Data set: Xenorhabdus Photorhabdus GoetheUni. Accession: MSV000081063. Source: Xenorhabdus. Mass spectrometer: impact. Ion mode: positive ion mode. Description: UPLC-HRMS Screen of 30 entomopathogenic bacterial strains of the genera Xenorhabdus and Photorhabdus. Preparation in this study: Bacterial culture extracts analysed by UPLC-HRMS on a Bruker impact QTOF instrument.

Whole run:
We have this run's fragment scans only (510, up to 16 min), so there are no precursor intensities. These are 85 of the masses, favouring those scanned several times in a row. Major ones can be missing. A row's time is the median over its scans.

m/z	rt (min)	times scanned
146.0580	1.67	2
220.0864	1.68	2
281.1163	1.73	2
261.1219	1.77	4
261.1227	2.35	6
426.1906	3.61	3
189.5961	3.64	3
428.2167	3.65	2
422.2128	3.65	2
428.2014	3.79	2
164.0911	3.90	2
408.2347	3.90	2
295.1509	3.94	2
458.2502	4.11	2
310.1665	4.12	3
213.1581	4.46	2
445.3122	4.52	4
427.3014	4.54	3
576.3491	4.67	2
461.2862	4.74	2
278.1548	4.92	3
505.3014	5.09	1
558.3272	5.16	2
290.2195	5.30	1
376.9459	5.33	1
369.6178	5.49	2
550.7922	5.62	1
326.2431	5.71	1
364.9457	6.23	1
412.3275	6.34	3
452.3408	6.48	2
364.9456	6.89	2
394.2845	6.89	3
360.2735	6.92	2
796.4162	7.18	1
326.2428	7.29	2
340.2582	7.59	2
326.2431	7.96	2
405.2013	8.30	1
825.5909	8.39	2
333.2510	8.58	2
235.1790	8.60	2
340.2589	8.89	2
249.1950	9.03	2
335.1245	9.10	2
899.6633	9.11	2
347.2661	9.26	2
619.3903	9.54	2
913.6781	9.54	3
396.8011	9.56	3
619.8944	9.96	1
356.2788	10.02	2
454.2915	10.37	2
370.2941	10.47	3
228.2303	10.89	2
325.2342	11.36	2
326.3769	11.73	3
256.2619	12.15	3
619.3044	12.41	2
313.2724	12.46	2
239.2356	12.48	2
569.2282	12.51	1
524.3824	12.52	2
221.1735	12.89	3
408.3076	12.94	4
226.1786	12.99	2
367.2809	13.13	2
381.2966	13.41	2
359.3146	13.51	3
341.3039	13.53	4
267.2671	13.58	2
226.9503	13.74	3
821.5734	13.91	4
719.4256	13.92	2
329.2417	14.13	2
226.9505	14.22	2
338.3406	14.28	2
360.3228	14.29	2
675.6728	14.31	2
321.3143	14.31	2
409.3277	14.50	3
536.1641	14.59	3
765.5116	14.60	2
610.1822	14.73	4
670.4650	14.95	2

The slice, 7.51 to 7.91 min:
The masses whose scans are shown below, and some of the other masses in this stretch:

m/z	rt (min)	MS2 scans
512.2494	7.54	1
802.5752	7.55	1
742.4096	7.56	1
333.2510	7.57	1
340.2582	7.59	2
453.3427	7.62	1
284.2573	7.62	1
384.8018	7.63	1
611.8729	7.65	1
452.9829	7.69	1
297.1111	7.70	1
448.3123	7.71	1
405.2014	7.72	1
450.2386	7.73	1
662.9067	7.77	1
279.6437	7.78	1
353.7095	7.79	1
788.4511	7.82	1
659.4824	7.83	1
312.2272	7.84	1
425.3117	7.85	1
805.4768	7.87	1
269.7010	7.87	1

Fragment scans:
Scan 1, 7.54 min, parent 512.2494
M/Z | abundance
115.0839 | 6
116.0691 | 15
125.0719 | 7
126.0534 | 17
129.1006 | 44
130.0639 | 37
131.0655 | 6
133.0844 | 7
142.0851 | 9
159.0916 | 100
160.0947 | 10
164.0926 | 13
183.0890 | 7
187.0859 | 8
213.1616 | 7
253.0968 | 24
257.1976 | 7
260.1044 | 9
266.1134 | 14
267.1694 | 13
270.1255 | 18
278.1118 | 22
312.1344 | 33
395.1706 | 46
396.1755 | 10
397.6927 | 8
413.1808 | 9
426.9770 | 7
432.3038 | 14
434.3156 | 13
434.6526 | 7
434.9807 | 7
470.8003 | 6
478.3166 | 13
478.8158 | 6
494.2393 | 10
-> Small ions: 116.0691 C5H10NO2+, 115.0839 C5H11N2O+.

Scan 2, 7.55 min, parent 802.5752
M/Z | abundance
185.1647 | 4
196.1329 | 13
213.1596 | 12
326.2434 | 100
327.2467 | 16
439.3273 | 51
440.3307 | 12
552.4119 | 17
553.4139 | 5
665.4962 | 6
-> Tentative composition C43H76N7O7+. Class: Carboxylic acids and derivatives.
Peak formulas, by exact mass: 185.1647 C10H21N2O+; 196.1329 C11H18NO2+

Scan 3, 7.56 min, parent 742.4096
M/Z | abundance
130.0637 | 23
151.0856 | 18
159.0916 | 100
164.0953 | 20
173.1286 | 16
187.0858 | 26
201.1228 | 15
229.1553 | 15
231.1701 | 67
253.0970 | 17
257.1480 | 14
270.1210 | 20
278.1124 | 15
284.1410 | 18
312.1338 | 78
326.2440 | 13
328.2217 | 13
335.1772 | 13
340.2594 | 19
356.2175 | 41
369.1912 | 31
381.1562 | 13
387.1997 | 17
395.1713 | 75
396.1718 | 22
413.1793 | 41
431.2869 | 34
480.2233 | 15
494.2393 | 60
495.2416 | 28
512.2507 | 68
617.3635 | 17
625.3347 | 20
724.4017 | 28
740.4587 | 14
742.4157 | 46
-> C37H56N7O9+; most likely C37H55N7O9 as [M+H]+. No structure assigned. Class: Peptidomimetics.
Peak formulas, by exact mass: 130.0637 C9H8N+; 151.0856 C8H11N2O+; 159.0916 C10H11N2+; 173.1286 C8H17N2O2+; 187.0858 C11H11N2O+; 201.1228 C9H17N2O3+; 229.1553 C16H21O+; 270.1210 C15H16N3O2+; 724.4017 C37H54N7O8+ loss of H2O

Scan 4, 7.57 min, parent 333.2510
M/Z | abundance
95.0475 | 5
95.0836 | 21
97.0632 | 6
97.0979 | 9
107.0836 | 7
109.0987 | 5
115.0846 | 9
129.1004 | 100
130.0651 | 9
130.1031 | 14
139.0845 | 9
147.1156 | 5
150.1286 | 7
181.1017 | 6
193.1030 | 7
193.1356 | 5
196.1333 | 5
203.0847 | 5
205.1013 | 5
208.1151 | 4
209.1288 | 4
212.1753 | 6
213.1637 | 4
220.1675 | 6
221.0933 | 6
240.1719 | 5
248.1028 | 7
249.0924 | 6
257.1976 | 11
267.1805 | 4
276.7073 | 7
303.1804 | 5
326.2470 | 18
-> Formula candidates: C20H33N2O2+ 0.31. Small ions: 115.0846 C5H11N2O+.

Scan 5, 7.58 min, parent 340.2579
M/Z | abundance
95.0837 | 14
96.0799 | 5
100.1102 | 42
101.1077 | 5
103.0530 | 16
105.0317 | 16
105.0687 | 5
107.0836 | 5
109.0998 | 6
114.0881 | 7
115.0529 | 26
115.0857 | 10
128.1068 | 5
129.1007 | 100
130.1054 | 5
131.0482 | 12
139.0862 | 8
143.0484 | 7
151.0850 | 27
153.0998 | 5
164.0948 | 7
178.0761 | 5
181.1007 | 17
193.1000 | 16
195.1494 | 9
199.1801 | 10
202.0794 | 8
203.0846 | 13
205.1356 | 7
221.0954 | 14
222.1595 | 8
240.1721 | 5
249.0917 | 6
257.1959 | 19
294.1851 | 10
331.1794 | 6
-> Formula candidates: C18H34N3O3+ 0.24. Small ions: 115.0857 C5H11N2O+, 101.1077 C5H13N2+, 100.1102 C6H14N+.

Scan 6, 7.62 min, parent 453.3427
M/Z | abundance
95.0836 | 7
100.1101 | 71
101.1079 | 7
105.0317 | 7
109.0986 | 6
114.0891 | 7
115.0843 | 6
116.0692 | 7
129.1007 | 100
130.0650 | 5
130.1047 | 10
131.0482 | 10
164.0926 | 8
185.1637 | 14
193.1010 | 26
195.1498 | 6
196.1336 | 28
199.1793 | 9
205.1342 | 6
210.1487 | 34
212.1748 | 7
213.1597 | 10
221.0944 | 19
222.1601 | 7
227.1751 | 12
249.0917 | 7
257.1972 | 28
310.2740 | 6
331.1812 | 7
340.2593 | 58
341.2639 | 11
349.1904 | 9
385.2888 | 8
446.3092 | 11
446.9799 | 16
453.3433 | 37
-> Tentative composition C24H45N4O4+. This spectrum alone may not be enough to confirm it.
Candidates for C24H44N4O4 [M+H]+, with the chance of each: O=C1CCCCC(=O)NCCCCCCNC(=O)CCCCC(=O)NCCCCCCN1 24%; something else 76%
Peak formulas, by exact mass: 95.0836 C7H11+; 100.1101 C6H14N+; 101.1079 C5H13N2+; 105.0317 C7H5O+; 109.0986 C8H13+; 115.0843 C5H11N2O+; 116.0692 C5H10NO2+; 130.0650 C9H8N+; 131.0482 C9H7O+; 185.1637 C10H21N2O+; 193.1010 C15H13+; 196.1336 C11H18NO2+; 199.1793 C11H23N2O+; 210.1487 C12H20NO2+; 212.1748 C11H22N3O+; 221.0944 C16H13O+; 257.1972 C12H25N4O2+; 310.2740 C19H36NO2+; 453.3433 C24H45N4O4+ (precursor)

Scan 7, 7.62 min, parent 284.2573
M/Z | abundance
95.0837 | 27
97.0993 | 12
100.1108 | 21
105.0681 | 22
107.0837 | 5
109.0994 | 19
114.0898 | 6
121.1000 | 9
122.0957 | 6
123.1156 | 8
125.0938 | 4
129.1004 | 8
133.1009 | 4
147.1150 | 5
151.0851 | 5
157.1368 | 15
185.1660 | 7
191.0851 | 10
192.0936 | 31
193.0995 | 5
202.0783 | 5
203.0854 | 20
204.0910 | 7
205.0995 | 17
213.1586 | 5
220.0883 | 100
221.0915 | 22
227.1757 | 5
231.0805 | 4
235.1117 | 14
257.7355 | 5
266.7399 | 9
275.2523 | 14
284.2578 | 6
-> Ion formula C17H34NO2+; adduct and structure open. A better scan would help confirm this. Some main peaks are unassigned, so the spectrum may be mixed.

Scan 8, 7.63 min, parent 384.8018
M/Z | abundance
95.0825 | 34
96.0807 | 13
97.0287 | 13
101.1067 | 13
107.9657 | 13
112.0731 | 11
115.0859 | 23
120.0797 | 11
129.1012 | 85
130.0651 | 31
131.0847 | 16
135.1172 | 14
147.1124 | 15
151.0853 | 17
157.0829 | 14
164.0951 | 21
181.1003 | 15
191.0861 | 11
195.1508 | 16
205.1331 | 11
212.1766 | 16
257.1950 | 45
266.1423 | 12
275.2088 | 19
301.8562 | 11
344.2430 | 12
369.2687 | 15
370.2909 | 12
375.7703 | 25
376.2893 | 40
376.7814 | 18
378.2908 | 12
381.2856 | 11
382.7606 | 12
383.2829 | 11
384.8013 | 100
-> Small ions: 135.1172 C10H15+, 131.0847 C10H11+, 115.0859 C5H11N2O+, 101.1067 C5H13N2+, 96.0807 C6H10N+.

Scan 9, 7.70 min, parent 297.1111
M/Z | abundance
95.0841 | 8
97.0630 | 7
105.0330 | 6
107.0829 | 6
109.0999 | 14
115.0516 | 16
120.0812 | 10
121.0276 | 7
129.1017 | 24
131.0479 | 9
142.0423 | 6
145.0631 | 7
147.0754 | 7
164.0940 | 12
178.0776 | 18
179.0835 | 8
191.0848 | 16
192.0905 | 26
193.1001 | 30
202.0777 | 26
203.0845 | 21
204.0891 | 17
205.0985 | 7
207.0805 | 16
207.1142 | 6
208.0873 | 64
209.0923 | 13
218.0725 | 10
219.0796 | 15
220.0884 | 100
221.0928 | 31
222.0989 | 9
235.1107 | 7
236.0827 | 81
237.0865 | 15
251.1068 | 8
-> Formula only (level 4): ion C18H17O4+; adduct uncertain.
Peak formulas, by exact mass: 95.0841 C7H11+; 97.0630 C6H9O+; 105.0330 C7H5O+; 107.0829 C8H11+; 115.0516 C9H7+; 121.0276 C7H5O2+; 131.0479 C9H7O+; 145.0631 C10H9O+; 191.0848 C15H11+; 193.1001 C15H13+; 203.0845 C16H11+ loss of C2H6O4; 205.0985 C16H13+ loss of C2H4O4; 207.0805 C15H11O+ loss of C3H6O3; 207.1142 C16H15+ loss of C2H2O4; 219.0796 C16H11O+ loss of C2H6O3; 235.1107 C17H15O+ loss of CH2O3; 251.1068 C17H15O2+ loss of CH2O2

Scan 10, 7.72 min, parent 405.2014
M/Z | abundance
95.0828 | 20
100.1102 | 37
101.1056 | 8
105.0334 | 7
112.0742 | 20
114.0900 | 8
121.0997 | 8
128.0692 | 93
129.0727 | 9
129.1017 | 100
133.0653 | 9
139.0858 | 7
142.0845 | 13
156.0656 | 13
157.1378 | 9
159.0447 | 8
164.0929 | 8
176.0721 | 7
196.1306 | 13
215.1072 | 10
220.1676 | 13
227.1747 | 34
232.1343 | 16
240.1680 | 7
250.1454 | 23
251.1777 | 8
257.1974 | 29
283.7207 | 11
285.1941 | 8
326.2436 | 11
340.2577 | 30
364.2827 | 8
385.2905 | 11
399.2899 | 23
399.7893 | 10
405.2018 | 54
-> Formula candidates: C21H29N2O6+ 0.15. Small ions: 101.1056 C5H13N2+, 100.1102 C6H14N+.

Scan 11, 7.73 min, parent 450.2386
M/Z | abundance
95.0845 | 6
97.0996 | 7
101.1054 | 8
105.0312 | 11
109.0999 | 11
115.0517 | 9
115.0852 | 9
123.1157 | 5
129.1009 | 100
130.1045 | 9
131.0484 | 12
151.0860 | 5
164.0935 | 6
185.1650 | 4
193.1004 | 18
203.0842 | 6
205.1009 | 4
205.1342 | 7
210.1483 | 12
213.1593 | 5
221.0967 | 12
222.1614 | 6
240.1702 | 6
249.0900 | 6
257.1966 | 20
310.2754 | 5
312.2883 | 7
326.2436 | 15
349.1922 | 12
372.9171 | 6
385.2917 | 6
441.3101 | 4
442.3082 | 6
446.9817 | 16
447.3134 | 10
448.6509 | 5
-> Small ions: 115.0852 C5H11N2O+, 101.1054 C5H13N2+, 97.0996 C7H13+.

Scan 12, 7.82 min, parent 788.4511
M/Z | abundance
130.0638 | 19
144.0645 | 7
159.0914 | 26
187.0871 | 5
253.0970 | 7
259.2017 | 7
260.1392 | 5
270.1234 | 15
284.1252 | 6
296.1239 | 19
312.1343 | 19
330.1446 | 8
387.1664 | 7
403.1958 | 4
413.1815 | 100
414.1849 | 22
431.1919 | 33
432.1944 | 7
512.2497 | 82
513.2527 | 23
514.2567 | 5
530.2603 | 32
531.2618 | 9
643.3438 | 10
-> C39H62N7O10+; most likely C39H61N7O10 as [M+H]+. No structure assigned.
Peak formulas, by exact mass: 130.0638 C9H8N+; 144.0645 C6H10NO3+; 159.0914 C10H11N2+

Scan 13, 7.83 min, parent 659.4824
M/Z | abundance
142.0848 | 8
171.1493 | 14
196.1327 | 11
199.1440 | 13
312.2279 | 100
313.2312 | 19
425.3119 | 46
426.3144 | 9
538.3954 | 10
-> C36H63N6O5+; most likely C36H62N6O5 as [M+H]+. No structure assigned. Class: Carboxylic acids and derivatives.
Candidates for C36H62N6O5 [M+H]+, with the chance of each: CC(C)C(N)C(=O)NC(C(=O)N(C)C(C(=O)N(C)C(C(=O)N(C)C(C(=O)NCCc1ccccc1)C(C)C)C(C)C)C(C)C)C(C)C (in silico) 8%; Rhabdopeptide L, CNC(C(=O)NC(C(=O)NC(C(=O)N(C)C(C(=O)N(C)C(C(=O)NCCc1ccccc1)C(C)C)C(C)C)C(C)C)C(C)C)C(C)C 5%; something else 87%
Peak formulas, by exact mass: 142.0848 C7H12NO2+; 171.1493 C9H19N2O+; 196.1327 C11H18NO2+

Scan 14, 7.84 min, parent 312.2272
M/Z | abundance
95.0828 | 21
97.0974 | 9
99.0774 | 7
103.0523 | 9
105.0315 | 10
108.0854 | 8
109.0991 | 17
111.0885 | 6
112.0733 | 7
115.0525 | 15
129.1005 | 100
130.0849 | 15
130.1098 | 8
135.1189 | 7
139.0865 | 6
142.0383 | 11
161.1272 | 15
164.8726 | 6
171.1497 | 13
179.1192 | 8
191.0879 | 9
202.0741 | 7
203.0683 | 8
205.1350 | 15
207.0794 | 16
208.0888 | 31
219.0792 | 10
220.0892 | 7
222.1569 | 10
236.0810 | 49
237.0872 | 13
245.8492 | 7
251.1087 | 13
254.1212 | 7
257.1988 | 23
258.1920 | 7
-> Not annotated.

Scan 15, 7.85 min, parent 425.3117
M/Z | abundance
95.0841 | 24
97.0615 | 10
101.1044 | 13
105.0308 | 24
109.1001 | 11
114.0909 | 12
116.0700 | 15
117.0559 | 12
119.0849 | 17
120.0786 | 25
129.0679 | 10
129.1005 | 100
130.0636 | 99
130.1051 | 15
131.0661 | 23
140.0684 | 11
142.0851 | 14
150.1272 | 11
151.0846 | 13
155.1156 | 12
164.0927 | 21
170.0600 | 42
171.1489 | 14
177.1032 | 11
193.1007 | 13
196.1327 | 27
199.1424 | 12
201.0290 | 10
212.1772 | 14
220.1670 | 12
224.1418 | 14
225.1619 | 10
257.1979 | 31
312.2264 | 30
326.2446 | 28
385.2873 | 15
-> Formula candidates: C27H41N2O2+ 0.10. Small ions: 150.1272 C10H16N+, 119.0849 C9H11+, 116.0700 C5H10NO2+.

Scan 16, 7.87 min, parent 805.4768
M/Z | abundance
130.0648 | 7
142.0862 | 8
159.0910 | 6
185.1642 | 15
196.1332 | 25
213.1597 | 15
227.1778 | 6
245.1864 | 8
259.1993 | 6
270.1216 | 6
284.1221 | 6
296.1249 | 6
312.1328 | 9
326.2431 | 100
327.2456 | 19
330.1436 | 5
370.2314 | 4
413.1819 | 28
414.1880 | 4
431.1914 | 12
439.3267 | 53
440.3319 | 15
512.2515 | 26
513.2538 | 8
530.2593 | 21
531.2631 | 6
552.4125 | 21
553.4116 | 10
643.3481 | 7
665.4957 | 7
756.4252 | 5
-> Elutes with scan 12, and the two masses fit one molecule, C39H61N7O10, as [M+H]+ there and [M+NH4]+ here. That would make the ion C39H65N8O10+.
Peak formulas, by exact mass: 130.0648 C9H8N+; 142.0862 C7H12NO2+; 159.0910 C10H11N2+; 185.1642 C10H21N2O+; 196.1332 C11H18NO2+; 227.1778 C17H23+; 270.1216 C15H16N3O2+; 530.2593 C26H36N5O7+; 756.4252 C38H58N7O9+

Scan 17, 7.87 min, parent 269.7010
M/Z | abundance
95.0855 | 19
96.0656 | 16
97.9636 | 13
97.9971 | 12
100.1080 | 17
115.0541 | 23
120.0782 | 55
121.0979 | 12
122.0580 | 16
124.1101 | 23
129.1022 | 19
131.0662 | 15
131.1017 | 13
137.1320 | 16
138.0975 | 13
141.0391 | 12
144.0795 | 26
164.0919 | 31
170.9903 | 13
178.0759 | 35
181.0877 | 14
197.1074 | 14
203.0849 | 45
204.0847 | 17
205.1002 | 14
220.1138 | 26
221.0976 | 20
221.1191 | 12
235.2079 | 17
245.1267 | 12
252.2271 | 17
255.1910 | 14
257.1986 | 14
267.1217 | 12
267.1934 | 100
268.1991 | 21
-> No annotation.

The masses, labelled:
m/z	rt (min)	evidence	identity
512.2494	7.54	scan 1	no label
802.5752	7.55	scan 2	tentatively C43H76N7O7+
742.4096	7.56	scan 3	probably C37H55N7O9 [M+H]+
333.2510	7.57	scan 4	no label
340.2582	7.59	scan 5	no label
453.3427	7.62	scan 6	tentatively C24H45N4O4+
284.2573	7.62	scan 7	probably C17H34NO2+ (the spectrum may be mixed)
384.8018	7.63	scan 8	no label
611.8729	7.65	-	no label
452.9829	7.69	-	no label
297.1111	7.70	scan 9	C18H17O4+
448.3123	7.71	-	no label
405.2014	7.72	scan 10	no label
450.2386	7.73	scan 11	no label
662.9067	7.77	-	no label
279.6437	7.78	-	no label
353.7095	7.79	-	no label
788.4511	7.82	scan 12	probably C39H61N7O10 [M+H]+
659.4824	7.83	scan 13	probably C36H62N6O5 [M+H]+
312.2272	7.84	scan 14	no label
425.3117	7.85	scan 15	no label
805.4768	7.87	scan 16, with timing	probably [M+NH4]+ of the molecule that gives 788.4511 (C39H61N7O10)
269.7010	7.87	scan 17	no label

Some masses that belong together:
- At 7.82 min, 2 masses probably come from one molecule, C39H61N7O10: 788.4511 [M+H]+ and 805.4768 [M+NH4]+.